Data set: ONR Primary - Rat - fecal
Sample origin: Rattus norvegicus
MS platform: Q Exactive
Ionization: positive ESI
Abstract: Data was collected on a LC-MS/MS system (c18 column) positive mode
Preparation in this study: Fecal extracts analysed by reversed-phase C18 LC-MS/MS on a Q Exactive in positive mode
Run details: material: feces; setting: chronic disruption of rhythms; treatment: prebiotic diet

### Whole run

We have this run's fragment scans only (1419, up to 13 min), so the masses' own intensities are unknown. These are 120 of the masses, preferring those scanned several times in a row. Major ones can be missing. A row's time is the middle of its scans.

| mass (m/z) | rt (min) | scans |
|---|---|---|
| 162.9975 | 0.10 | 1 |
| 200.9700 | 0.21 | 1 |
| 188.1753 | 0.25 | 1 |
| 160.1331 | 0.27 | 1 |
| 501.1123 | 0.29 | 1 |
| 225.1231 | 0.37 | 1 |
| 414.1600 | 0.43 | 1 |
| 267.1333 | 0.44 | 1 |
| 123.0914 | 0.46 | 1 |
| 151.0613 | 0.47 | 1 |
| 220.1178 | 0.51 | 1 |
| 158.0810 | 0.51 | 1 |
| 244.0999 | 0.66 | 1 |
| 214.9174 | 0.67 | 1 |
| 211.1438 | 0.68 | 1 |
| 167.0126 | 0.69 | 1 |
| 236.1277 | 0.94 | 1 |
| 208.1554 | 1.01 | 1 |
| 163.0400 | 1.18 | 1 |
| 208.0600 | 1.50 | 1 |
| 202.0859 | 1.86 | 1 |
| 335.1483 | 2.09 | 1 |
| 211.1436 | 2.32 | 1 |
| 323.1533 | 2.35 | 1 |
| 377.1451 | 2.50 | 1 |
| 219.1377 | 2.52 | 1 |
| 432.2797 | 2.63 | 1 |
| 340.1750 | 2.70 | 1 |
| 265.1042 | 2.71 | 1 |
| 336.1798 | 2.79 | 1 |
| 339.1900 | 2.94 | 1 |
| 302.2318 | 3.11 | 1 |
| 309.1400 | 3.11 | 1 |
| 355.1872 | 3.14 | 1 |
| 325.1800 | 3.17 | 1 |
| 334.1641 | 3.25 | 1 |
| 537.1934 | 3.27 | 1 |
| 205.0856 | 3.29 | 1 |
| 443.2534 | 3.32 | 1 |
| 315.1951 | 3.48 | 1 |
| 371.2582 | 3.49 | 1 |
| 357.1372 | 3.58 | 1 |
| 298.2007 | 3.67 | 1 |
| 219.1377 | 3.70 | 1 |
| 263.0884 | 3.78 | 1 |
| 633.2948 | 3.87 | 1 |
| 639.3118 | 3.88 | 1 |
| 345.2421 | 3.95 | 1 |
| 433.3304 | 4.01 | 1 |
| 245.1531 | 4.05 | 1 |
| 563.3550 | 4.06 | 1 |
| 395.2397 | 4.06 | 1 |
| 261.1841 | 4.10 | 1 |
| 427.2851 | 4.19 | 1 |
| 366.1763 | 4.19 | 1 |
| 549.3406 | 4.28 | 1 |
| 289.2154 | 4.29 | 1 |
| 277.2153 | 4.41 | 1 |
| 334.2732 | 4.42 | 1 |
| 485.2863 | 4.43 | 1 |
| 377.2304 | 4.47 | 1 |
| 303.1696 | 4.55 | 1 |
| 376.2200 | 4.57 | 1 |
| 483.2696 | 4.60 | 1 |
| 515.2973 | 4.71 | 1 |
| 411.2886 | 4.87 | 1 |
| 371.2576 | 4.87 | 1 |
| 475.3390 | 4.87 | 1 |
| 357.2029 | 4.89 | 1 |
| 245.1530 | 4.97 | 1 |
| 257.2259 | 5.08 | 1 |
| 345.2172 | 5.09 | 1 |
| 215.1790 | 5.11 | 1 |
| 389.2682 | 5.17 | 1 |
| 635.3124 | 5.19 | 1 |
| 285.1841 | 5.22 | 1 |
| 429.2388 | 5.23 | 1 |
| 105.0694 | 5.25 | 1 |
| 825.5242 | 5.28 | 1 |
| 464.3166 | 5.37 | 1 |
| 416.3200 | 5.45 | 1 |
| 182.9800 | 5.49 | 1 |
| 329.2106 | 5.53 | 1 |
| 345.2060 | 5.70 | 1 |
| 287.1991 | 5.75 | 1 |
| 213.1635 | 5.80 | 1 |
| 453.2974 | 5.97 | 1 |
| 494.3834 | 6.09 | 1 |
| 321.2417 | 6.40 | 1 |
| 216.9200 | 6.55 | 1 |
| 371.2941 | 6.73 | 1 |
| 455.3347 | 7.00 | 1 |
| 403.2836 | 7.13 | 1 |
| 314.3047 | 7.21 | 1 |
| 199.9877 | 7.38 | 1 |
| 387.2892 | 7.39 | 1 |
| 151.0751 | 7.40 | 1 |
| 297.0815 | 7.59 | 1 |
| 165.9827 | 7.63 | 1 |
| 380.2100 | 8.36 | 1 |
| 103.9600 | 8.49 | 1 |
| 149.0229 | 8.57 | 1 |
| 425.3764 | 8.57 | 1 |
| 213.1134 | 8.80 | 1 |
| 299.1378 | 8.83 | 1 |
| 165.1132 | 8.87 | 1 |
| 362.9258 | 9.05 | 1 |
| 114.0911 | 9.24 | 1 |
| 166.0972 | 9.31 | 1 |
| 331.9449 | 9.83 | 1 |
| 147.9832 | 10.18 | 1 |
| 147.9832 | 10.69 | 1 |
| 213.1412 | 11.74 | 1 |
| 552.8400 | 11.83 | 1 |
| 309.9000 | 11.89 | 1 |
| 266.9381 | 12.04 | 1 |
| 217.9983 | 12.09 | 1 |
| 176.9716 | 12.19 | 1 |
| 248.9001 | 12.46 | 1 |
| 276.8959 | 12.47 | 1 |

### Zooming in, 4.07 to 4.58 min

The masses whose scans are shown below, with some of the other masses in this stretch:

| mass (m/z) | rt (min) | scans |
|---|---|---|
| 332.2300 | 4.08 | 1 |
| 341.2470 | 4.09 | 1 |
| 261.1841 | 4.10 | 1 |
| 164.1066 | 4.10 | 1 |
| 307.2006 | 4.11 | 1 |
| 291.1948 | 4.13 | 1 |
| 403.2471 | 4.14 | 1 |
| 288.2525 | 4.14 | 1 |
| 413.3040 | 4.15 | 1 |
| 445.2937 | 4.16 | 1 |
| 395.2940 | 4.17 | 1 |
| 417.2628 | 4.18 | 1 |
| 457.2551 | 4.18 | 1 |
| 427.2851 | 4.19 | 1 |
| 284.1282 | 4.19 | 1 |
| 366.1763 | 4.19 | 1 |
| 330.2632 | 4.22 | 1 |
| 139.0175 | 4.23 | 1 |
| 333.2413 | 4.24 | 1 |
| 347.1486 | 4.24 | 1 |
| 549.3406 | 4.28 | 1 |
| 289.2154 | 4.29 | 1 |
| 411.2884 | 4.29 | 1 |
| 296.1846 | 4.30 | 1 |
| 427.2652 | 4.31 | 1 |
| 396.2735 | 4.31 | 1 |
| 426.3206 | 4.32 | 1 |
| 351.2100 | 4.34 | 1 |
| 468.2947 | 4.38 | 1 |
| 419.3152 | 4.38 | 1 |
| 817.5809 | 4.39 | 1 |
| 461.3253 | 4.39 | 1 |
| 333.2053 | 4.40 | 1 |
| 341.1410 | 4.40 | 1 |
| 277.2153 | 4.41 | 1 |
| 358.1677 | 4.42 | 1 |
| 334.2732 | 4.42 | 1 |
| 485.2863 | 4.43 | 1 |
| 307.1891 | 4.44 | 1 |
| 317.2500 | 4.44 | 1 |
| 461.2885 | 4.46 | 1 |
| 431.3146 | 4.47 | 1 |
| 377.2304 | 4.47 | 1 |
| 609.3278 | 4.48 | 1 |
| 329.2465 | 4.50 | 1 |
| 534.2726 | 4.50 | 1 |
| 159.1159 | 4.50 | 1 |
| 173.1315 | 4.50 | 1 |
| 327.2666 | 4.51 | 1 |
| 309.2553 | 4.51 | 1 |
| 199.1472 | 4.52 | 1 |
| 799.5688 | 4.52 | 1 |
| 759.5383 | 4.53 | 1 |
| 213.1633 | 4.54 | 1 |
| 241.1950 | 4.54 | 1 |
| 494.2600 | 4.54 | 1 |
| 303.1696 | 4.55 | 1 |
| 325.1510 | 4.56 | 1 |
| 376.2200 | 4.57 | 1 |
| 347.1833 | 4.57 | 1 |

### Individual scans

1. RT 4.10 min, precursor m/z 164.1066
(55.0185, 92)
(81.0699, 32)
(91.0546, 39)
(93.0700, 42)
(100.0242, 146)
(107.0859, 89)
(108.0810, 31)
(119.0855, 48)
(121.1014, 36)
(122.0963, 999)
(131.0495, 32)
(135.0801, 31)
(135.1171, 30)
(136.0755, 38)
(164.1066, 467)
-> Ion formula C10H14NO+; adduct and structure open.
Peak assignments: 55.0185 C3H3O+ | 93.0700 C7H9+ | 107.0859 C8H11+ | 119.0855 C9H11+ | 122.0963 C8H12N+ | 164.1066 C10H14NO+ (precursor)

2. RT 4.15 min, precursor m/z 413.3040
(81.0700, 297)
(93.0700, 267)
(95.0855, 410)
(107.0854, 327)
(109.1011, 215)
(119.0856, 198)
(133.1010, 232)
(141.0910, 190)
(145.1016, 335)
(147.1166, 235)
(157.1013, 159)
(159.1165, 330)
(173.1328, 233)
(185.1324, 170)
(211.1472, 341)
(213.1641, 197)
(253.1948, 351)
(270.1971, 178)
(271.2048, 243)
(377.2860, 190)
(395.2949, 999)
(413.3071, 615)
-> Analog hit: trihydroxycholestanoic acid | CC(CCCC(C)C1CCC2C3C(O)CC4CC(O)CCC4(C)C3CC(O)C12C)C(=O)O | [M+H-2H2O]+ | delta -2.0157 | -H2. That gives C27H41O3+. The link is tentative.
Peak assignments: 93.0700 C7H9+ | 95.0855 C7H11+ | 107.0854 C8H11+ | 109.1011 C8H13+ | 119.0856 C9H11+ | 133.1010 C10H13+ | 145.1016 C11H13+ | 147.1166 C11H15+ | 157.1013 C12H13+ | 159.1165 C12H15+ | 173.1328 C13H17+ | 185.1324 C14H17+ | 211.1472 C16H19+ | 213.1641 C16H21+ | 253.1948 C19H25+ | 395.2949 C27H39O2+ | 413.3071 C27H41O3+ (precursor)

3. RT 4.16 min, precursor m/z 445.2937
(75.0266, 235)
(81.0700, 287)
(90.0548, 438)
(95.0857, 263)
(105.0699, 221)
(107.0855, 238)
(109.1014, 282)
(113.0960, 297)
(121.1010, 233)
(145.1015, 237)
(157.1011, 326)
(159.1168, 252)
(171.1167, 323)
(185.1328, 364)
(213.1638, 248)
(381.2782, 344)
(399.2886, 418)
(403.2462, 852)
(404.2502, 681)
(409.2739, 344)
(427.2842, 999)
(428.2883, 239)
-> Ion formula C27H41O5+; adduct and structure open.
Peak assignments: 81.0700 C6H9+ | 95.0857 C7H11+ | 105.0699 C8H9+ | 107.0855 C8H11+ | 109.1014 C8H13+ | 113.0960 C7H13O+ | 121.1010 C9H13+ | 145.1015 C11H13+ | 157.1011 C12H13+ | 159.1168 C12H15+ | 171.1167 C13H15+ | 185.1328 C14H17+ | 213.1638 C16H21+ | 381.2782 C26H37O2+ | 399.2886 C26H39O3+ | 403.2462 C24H35O5+ | 409.2739 C27H37O3+ | 427.2842 C27H39O4+

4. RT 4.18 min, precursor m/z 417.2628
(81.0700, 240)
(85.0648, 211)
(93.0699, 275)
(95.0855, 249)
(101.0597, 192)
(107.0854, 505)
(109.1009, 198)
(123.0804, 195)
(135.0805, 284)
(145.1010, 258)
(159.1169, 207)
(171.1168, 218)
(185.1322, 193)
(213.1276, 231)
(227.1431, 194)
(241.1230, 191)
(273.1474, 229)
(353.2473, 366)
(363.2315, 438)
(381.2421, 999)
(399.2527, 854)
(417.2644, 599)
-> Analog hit: Gitoxigenin | CC12CCC(O)CC1CCC1C2CCC2(C)C(C3=CC(=O)OC3)C(O)CC12O | [M+H-H2O]+ | delta +44.0262 | +C2H4O. That gives C25H37O5+. Treat the relationship as a lead only.
Peak assignments: 81.0700 C6H9+ | 93.0699 C7H9+ | 95.0855 C7H11+ | 107.0854 C8H11+ | 109.1009 C8H13+ | 123.0804 C8H11O+ | 135.0805 C9H11O+ | 145.1010 C11H13+ | 159.1169 C12H15+ | 171.1168 C13H15+ | 185.1322 C14H17+ | 213.1276 C15H17O+ | 227.1431 C16H19O+ | 353.2473 C24H33O2+ | 363.2315 C25H31O2+ | 381.2421 C25H33O3+ | 399.2527 C25H35O4+ | 417.2644 C25H37O5+ (precursor)

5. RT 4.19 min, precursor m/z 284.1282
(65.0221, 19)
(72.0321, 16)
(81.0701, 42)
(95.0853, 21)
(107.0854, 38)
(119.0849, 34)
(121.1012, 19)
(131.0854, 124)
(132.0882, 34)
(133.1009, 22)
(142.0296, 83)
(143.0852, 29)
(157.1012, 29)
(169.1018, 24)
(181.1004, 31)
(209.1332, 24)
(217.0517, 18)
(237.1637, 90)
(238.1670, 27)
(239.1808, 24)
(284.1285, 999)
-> C12H23NNaO3S+; most likely C12H23NO3S as [M+Na]+. No structure assigned. Class: Fatty Acyls. Another ion of the same compound would help confirm this.
Peak assignments: 81.0701 C6H9+ | 95.0853 C7H11+ | 107.0854 C8H11+ | 119.0849 C9H11+ | 121.1012 C9H13+ | 131.0854 C10H11+ | 133.1009 C10H13+ | 143.0852 C11H11+ | 169.1018 C8H18NaS+ | 209.1332 C11H22NaS+ | 284.1285 C12H23NNaO3S+ (precursor)

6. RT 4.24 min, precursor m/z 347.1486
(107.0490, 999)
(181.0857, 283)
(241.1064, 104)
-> Ion formula C19H23O6+; adduct and structure open.
Peak assignments: 107.0490 C7H7O+ | 181.0857 C10H13O3+ | 241.1064 C12H17O5+

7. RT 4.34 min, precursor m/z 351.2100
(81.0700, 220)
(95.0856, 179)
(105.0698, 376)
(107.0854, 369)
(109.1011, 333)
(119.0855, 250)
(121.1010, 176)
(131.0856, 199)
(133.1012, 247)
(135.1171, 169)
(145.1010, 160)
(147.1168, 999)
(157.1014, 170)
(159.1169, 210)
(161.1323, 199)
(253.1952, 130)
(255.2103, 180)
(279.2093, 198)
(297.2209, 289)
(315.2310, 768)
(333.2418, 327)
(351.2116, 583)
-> By mass alone: 161.1323 C12H17+, 159.1169 C12H15+, 157.1014 C12H13+, 147.1168 C11H15+, 145.1010 C11H13+, 135.1171 C10H15+, 133.1012 C10H13+, 131.0856 C10H11+, 121.1010 C9H13+, 119.0855 C9H11+, 109.1011 C8H13+, 107.0854 C8H11+, 105.0698 C8H9+, 95.0856 C7H11+, 81.0700 C6H9+.

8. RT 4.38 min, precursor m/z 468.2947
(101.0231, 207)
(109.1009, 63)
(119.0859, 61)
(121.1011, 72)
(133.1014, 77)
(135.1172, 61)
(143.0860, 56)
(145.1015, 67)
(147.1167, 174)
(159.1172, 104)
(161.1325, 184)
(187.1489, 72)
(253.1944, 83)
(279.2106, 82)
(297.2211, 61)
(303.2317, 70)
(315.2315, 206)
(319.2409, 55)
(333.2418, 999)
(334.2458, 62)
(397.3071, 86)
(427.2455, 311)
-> C25H42NO7+; most likely C25H38O7 as [M+NH4]+. No structure assigned. This scan alone may not settle the call.
Peak assignments: 101.0231 C4H5O3+ | 109.1009 C8H13+ | 119.0859 C9H11+ | 121.1011 C9H13+ | 133.1014 C10H13+ | 135.1172 C10H15+ | 143.0860 C11H11+ | 145.1015 C11H13+ | 147.1167 C11H15+ | 159.1172 C12H15+ | 161.1325 C12H17+ | 187.1489 C14H19+ | 253.1944 C19H25+ | 303.2317 C20H31O2+ | 315.2315 C21H31O2+ | 319.2409 C24H31+ | 333.2418 C21H33O3+

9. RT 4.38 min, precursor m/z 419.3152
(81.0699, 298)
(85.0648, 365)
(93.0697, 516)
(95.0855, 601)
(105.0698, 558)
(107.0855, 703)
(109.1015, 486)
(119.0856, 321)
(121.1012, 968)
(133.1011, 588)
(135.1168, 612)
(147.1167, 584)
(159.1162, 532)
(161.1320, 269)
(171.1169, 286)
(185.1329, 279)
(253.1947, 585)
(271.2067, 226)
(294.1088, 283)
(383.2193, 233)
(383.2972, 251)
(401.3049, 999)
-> Ion formula C26H43O4+; adduct and structure open.
Ranked candidates for C26H42O4 [M+H]+: 0.20 Maxacalcitol, C=C1C(=CC=C2CCCC3(C)C2CCC3C(C)OCCC(C)(C)O)CC(O)CC1O | 0.03 CC1CCC2(CC3C(O2)C(O)C2C4CCC5CC(O)CCC5(C)C4CCC32C)OC1 | 0.77 not listed
Peak assignments: 81.0699 C6H9+ | 85.0648 C5H9O+ | 93.0697 C7H9+ | 95.0855 C7H11+ | 105.0698 C8H9+ | 107.0855 C8H11+ | 109.1015 C8H13+ | 119.0856 C9H11+ | 121.1012 C9H13+ | 133.1011 C10H13+ | 135.1168 C10H15+ | 147.1167 C11H15+ | 159.1162 C12H15+ | 161.1320 C12H17+ | 171.1169 C13H15+ | 185.1329 C14H17+ | 271.2067 C19H27O+ | 401.3049 C26H41O3+

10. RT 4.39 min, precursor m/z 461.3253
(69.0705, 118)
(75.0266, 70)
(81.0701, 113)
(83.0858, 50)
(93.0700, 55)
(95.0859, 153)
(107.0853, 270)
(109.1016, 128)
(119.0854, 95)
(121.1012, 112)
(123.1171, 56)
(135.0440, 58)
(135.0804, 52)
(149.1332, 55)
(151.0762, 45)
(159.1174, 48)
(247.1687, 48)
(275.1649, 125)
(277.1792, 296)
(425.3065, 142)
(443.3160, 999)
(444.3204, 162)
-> Ion formula C28H45O5+; adduct and structure open.
Peak assignments: 69.0705 C5H9+ | 81.0701 C6H9+ | 83.0858 C6H11+ | 93.0700 C7H9+ | 95.0859 C7H11+ | 107.0853 C8H11+ | 109.1016 C8H13+ | 119.0854 C9H11+ | 121.1012 C9H13+ | 123.1171 C9H15+ | 135.0440 C8H7O2+ | 135.0804 C9H11O+ | 149.1332 C11H17+ | 151.0762 C9H11O2+ | 159.1174 C12H15+ | 247.1687 C16H23O2+ | 275.1649 C17H23O3+ | 277.1792 C17H25O3+ | 425.3065 C28H41O3+ | 443.3160 C28H43O4+

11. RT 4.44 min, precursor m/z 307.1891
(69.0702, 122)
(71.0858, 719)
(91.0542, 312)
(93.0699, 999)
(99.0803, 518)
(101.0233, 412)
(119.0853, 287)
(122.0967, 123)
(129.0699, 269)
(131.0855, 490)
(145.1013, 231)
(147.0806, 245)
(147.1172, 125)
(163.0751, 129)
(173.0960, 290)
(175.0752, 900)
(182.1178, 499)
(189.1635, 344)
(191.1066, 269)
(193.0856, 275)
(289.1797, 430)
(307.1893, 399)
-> Tentative composition C18H27O4+.
Peak assignments: 69.0702 C5H9+ | 71.0858 C5H11+ | 91.0542 C7H7+ | 93.0699 C7H9+ | 99.0803 C6H11O+ | 101.0233 C4H5O3+ | 119.0853 C9H11+ | 129.0699 C10H9+ | 131.0855 C10H11+ | 145.1013 C11H13+ | 147.0806 C10H11O+ | 147.1172 C11H15+ | 163.0751 C10H11O2+ | 173.0960 C12H13O+ | 175.0752 C11H11O2+ | 189.1635 C14H21+ | 191.1066 C12H15O2+ | 193.0856 C11H13O3+ | 289.1797 C18H25O3+ | 307.1893 C18H27O4+ (precursor)

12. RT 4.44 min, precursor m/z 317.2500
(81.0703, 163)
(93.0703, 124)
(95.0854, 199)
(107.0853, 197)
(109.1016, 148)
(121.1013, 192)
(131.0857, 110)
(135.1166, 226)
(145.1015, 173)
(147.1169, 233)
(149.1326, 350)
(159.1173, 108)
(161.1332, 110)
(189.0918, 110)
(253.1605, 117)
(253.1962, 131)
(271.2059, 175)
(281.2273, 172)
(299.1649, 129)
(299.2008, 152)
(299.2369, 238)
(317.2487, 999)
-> By mass alone: 159.1173 C12H15+, 109.1016 C8H13+, 107.0853 C8H11+, 95.0854 C7H11+, 93.0703 C7H9+, 81.0703 C6H9+.

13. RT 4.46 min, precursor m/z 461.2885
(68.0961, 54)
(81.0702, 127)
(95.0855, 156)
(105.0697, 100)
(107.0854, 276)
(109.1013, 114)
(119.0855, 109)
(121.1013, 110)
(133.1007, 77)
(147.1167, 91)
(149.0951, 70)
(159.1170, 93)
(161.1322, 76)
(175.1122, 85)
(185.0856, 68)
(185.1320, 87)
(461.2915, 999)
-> Tentative composition C27H41O6+.
Ranked candidates for C27H40O6 [M+H]+: 0.19 petrosaspongiolide m, CC(=O)OC1OC(C2=CC(=O)OC2O)CC2C1CCC1C2(C)CCC2C(C)(C)CCCC21C | 0.10 CC(=O)OC1OC(=O)C=C1C1CC2C(O)(CCC3C4(C)CCCC(C)(C)C4CCC23C)CO1 | 0.05 CC(=O)OC(CC1C2(CCC3C4(C)CCCC(C)(C)C4CCC13C)CO2)C1=CC(=O)OC1O | 0.66 not listed
Peak assignments: 81.0702 C6H9+ | 95.0855 C7H11+ | 105.0697 C8H9+ | 107.0854 C8H11+ | 109.1013 C8H13+ | 119.0855 C9H11+ | 121.1013 C9H13+ | 133.1007 C10H13+ | 147.1167 C11H15+ | 149.0951 C10H13O+ | 159.1170 C12H15+ | 161.1322 C12H17+ | 175.1122 C12H15O+ | 185.1320 C14H17+ | 461.2915 C27H41O6+ (precursor)

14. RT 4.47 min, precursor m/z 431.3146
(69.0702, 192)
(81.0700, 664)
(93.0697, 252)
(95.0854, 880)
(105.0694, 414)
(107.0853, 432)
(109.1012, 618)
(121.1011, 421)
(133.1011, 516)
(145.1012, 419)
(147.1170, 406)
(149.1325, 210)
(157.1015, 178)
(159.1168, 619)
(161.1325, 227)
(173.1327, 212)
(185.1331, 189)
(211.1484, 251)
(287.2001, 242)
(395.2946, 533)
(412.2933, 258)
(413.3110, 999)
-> Ion formula C27H43O4+; adduct and structure open. Class: Steroids and steroid derivatives.
Peak assignments: 69.0702 C5H9+ | 81.0700 C6H9+ | 93.0697 C7H9+ | 95.0854 C7H11+ | 105.0694 C8H9+ | 107.0853 C8H11+ | 109.1012 C8H13+ | 121.1011 C9H13+ | 133.1011 C10H13+ | 145.1012 C11H13+ | 147.1170 C11H15+ | 149.1325 C11H17+ | 157.1015 C12H13+ | 159.1168 C12H15+ | 161.1325 C12H17+ | 173.1327 C13H17+ | 185.1331 C14H17+ | 211.1484 C16H19+ | 287.2001 C19H27O2+ | 395.2946 C27H39O2+

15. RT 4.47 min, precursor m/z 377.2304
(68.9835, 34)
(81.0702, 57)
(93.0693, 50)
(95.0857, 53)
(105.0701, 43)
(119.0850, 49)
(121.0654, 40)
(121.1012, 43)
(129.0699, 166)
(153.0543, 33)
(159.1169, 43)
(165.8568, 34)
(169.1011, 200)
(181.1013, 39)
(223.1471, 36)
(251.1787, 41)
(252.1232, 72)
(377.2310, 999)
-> Tentative composition C22H33O5+. This scan alone may not settle the call.
Peak assignments: 81.0702 C6H9+ | 93.0693 C7H9+ | 95.0857 C7H11+ | 105.0701 C8H9+ | 119.0850 C9H11+ | 121.0654 C8H9O+ | 121.1012 C9H13+ | 129.0699 C10H9+ | 153.0543 C8H9O3+ | 159.1169 C12H15+ | 169.1011 C13H13+ | 181.1013 C14H13+ | 251.1787 C19H23+ | 377.2310 C22H33O5+ (precursor)

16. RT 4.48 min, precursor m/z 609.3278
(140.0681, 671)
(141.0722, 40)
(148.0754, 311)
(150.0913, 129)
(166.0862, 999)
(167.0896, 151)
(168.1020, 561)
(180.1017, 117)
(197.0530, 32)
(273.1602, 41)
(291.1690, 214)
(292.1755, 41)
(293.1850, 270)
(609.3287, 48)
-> Ion formula C33H45N4O7+; adduct and structure open. Class: Tetrapyrroles and derivatives.
Peak assignments: 148.0754 C9H10NO+ | 150.0913 C9H12NO+ | 166.0862 C9H12NO2+ | 168.1020 C9H14NO2+ | 180.1017 C10H14NO2+ | 273.1602 C16H21N2O2+ | 292.1755 C13H26NO6+ | 293.1850 C16H25N2O3+ | 609.3287 C33H45N4O7+ (precursor)

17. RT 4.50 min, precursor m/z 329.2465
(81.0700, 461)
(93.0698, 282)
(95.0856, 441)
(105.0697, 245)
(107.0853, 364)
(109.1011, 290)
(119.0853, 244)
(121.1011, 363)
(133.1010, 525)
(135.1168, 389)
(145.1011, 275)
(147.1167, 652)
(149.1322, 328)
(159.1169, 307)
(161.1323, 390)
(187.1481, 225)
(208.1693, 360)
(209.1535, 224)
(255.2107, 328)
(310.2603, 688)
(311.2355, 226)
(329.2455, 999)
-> Ion formula C22H33O2+; adduct and structure open.
Peak assignments: 81.0700 C6H9+ | 93.0698 C7H9+ | 95.0856 C7H11+ | 105.0697 C8H9+ | 107.0853 C8H11+ | 109.1011 C8H13+ | 119.0853 C9H11+ | 121.1011 C9H13+ | 133.1010 C10H13+ | 135.1168 C10H15+ | 145.1011 C11H13+ | 147.1167 C11H15+ | 149.1322 C11H17+ | 159.1169 C12H15+ | 161.1323 C12H17+ | 187.1481 C14H19+ | 209.1535 C13H21O2+ | 255.2107 C19H27+ | 329.2455 C22H33O2+ (precursor)

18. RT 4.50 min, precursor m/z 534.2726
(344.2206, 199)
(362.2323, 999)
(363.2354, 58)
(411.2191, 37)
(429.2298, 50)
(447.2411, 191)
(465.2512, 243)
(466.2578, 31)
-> Tentative formulas, best first: C25H44NO9S+, score 0.35.

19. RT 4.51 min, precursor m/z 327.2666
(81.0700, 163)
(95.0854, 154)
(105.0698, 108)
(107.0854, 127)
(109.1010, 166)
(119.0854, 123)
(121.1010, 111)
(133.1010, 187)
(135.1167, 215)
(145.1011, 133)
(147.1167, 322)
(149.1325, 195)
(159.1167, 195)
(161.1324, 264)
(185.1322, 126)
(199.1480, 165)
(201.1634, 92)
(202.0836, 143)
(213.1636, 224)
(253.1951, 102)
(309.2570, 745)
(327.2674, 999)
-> Level 3: related to the [M+H-2H2O]+ ion of Lithocholic acid, CC(CCC(=O)O)C1CCC2C3CCC4CC(O)CCC4(C)C3CCC12C, with -CH2 (-14.0157 Da). That gives C23H35O+. Treat the relationship as a lead only.
Peak assignments: 81.0700 C6H9+ | 95.0854 C7H11+ | 105.0698 C8H9+ | 107.0854 C8H11+ | 109.1010 C8H13+ | 119.0854 C9H11+ | 121.1010 C9H13+ | 133.1010 C10H13+ | 135.1167 C10H15+ | 145.1011 C11H13+ | 147.1167 C11H15+ | 149.1325 C11H17+ | 159.1167 C12H15+ | 161.1324 C12H17+ | 185.1322 C14H17+ | 199.1480 C15H19+ | 201.1634 C15H21+ | 213.1636 C16H21+ | 253.1951 C19H25+ | 309.2570 C23H33+ | 327.2674 C23H35O+ (precursor)

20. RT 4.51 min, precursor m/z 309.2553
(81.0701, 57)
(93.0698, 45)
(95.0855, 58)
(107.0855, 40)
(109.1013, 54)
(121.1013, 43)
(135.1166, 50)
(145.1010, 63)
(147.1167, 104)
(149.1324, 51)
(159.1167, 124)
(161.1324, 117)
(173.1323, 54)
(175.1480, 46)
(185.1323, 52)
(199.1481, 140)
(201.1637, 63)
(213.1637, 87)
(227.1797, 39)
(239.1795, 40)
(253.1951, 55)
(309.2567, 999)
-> By mass alone: 173.1323 C13H17+, 161.1324 C12H17+, 159.1167 C12H15+, 149.1324 C11H17+, 147.1167 C11H15+, 145.1010 C11H13+, 135.1166 C10H15+, 121.1013 C9H13+, 109.1013 C8H13+, 107.0855 C8H11+, 95.0855 C7H11+, 93.0698 C7H9+, 81.0701 C6H9+.

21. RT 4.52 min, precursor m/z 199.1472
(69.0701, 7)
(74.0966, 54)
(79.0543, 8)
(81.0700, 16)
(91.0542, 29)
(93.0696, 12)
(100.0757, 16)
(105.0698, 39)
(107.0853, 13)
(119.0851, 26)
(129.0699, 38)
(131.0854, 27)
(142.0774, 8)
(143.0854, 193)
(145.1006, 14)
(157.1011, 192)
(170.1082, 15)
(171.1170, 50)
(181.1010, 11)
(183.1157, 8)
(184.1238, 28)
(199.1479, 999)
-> Ion formula C15H19+; adduct and structure open.
Peak assignments: 81.0700 C6H9+ | 91.0542 C7H7+ | 93.0696 C7H9+ | 105.0698 C8H9+ | 107.0853 C8H11+ | 119.0851 C9H11+ | 129.0699 C10H9+ | 131.0854 C10H11+ | 143.0854 C11H11+ | 145.1006 C11H13+ | 157.1011 C12H13+ | 171.1170 C13H15+ | 184.1238 C14H16+• | 199.1479 C15H19+ (precursor)

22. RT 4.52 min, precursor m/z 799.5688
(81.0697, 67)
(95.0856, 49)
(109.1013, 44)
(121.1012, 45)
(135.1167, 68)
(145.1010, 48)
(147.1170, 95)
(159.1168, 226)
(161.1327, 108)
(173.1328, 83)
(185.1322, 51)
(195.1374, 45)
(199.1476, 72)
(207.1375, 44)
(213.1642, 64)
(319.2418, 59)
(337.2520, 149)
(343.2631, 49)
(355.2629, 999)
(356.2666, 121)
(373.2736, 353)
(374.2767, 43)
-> Tentative composition C48H79O9+. Another ion of the same compound would help confirm this.
Peak assignments: 81.0697 C6H9+ | 95.0856 C7H11+ | 109.1013 C8H13+ | 121.1012 C9H13+ | 135.1167 C10H15+ | 145.1010 C11H13+ | 147.1170 C11H15+ | 159.1168 C12H15+ | 161.1327 C12H17+ | 173.1328 C13H17+ | 185.1322 C14H17+ | 195.1374 C12H19O2+ | 199.1476 C15H19+ | 207.1375 C13H19O2+ | 213.1642 C16H21+ | 319.2418 C24H31+ | 337.2520 C24H33O+ | 343.2631 C23H35O2+ | 355.2629 C24H35O2+ | 373.2736 C24H37O3+

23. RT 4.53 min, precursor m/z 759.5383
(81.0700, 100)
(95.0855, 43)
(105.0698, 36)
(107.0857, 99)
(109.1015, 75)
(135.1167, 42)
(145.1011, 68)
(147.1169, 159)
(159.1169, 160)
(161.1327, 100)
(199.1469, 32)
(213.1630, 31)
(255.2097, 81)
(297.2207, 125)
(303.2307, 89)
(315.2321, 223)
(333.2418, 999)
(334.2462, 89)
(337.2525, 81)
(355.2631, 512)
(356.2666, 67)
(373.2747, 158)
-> Tentative formulas, best first: C45H75O9+, score 0.69. If right, neutral C45H74O9, [M+H]+. Assuming C45H75O9+: fragment formulas: 373.2747 C24H37O3+, 355.2631 C24H35O2+, 337.2525 C24H33O+, 333.2418 C21H33O3+, 315.2321 C21H31O2+, 303.2307 C20H31O2+, 297.2207 C21H29O+, 255.2097 C19H27+, 161.1327 C12H17+, 159.1169 C12H15+, 147.1169 C11H15+, 145.1011 C11H13+, 135.1167 C10H15+, 109.1015 C8H13+, 107.0857 C8H11+, 95.0855 C7H11+, 81.0700 C6H9+.

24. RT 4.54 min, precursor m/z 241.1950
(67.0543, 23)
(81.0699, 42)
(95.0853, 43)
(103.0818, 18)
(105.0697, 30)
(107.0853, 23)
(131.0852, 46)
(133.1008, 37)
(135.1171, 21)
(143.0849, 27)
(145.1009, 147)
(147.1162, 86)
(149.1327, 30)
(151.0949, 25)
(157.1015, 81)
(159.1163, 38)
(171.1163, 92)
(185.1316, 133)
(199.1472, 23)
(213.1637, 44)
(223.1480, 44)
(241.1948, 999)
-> C18H25+; most likely C18H28O2 as [M+H-2H2O]+. No structure assigned.
Ranked candidates: 0.25 19 norandrosterone, CC12CCC3C4CCC(O)CC4CCC3C1CCC2=O as [M+H-2H2O]+ | 0.08 CC1=C2CCC3C4=C(CCC3C2CC1)CC(O)CC4 as [M+H-H2O]+ | 0.03 CC12CCC3C4=C(CCCC4)CCC3C1CCC2=O as [M+H-H2O]+ | 0.64 not listed
Peak assignments: 67.0543 C5H7+ | 81.0699 C6H9+ | 95.0853 C7H11+ | 105.0697 C8H9+ | 107.0853 C8H11+ | 131.0852 C10H11+ | 133.1008 C10H13+ | 135.1171 C10H15+ | 143.0849 C11H11+ | 145.1009 C11H13+ | 147.1162 C11H15+ | 149.1327 C11H17+ | 157.1015 C12H13+ | 159.1163 C12H15+ | 171.1163 C13H15+ | 185.1316 C14H17+ | 199.1472 C15H19+ | 213.1637 C16H21+ | 241.1948 C18H25+ (precursor)

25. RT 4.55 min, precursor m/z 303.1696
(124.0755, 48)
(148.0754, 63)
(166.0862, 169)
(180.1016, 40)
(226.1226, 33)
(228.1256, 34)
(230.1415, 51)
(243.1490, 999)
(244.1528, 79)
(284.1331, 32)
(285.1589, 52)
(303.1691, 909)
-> Tentatively CCC1=C(C)C(=O)NC1=Cc1[nH]c(C)c(CCC(=O)O)c1C or a related isomer (C17H22N2O3, [M+H]+).
Ranked candidates for C17H22N2O3 [M+H]+: 0.29 CCC1=C(C)C(=O)NC1=Cc1[nH]c(C)c(CCC(=O)O)c1C | 0.05 CCC1=C(CC)C(=Cc2[nH]cc(CCC(=O)O)c2C)NC1=O | 0.04 CCC1=C(C)C(=O)NC1=Cc1cc(C)c(CCCC(=O)O)[nH]1 | 0.62 not listed
Peak assignments: 124.0755 C7H10NO+ | 148.0754 C9H10NO+ | 166.0862 C9H12NO2+ | 243.1490 C15H19N2O+ | 285.1589 C17H21N2O2+ | 303.1691 C17H23N2O3+ (precursor)

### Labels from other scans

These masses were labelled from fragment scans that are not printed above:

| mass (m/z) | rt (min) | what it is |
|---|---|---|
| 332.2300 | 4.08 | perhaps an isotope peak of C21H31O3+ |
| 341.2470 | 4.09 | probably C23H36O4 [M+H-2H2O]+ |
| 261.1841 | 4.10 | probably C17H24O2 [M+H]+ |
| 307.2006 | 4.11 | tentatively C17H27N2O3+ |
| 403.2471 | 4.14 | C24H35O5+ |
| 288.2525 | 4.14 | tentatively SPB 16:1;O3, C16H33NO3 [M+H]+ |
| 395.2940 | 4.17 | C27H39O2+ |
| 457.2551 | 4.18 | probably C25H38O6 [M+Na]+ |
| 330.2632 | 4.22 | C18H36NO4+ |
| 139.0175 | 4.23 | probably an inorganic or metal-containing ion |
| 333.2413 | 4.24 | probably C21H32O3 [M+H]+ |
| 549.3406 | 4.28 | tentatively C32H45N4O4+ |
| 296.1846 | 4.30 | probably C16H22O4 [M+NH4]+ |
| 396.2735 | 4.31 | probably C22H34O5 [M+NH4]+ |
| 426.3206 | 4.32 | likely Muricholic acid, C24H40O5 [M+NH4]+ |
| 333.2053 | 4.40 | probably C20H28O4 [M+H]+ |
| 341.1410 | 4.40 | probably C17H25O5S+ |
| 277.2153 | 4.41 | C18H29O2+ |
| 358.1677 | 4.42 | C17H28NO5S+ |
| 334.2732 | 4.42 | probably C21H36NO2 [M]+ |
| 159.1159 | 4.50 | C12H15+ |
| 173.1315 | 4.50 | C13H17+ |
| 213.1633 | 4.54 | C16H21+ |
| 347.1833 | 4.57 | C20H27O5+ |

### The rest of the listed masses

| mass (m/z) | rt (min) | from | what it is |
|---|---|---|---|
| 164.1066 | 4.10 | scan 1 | C10H14NO+ |
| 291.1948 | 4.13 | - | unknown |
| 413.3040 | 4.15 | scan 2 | C27H41O3+ |
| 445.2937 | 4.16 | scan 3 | C27H41O5+ |
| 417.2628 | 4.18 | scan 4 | C25H37O5+ |
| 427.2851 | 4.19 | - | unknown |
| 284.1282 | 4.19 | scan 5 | probably C12H23NO3S [M+Na]+ |
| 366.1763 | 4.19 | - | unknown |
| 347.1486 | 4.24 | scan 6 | C19H23O6+ |
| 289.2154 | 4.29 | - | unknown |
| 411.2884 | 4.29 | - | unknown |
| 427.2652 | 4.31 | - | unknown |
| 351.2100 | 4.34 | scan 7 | unknown |
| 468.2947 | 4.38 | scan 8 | probably C25H38O7 [M+NH4]+ |
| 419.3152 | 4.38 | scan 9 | C26H43O4+ |
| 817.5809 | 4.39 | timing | probably [2M+H]+ of the molecule that gives 426.3206 (likely Muricholic acid) |
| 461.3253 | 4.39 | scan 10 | C28H45O5+ |
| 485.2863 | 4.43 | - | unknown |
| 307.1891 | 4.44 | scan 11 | tentatively C18H27O4+ |
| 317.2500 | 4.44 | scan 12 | unknown |
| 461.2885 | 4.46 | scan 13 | tentatively C27H41O6+ |
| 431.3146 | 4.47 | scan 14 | C27H43O4+ |
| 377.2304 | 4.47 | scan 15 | tentatively C22H33O5+ |
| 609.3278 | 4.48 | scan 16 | C33H45N4O7+ |
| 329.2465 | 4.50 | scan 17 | C22H33O2+ |
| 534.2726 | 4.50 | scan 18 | unknown |
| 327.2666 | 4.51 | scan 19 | C23H35O+ |
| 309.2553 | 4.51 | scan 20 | unknown |
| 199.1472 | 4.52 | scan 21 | C15H19+ |
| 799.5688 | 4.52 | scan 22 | tentatively C48H79O9+ |
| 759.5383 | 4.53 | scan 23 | unknown |
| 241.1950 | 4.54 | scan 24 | probably C18H28O2 [M+H-2H2O]+ |
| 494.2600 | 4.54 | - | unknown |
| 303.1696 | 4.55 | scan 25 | tentatively CCC1=C(C)C(=O)NC1=Cc1[nH]c(C)c(CCC(=O)O)c1C or an isomer, C17H22N2O3 [M+H]+ |
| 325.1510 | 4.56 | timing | probably [M+Na]+ of the molecule that gives 303.1696 (tentatively CCC1=C(C)C(=O)NC1=Cc1[nH]c(C)c(CCC(=O)O)c1C or an isomer) |
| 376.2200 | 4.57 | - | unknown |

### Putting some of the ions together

- At 4.32 min, 2 masses probably come from one molecule, likely Muricholic acid (C24H40O5): 426.3206 [M+NH4]+ and 817.5809 [2M+H]+.
- At 4.55 min, 2 masses probably come from one molecule, tentatively CCC1=C(C)C(=O)NC1=Cc1[nH]c(C)c(CCC(=O)O)c1C or an isomer (C17H22N2O3): 303.1696 [M+H]+ and 325.1510 [M+Na]+.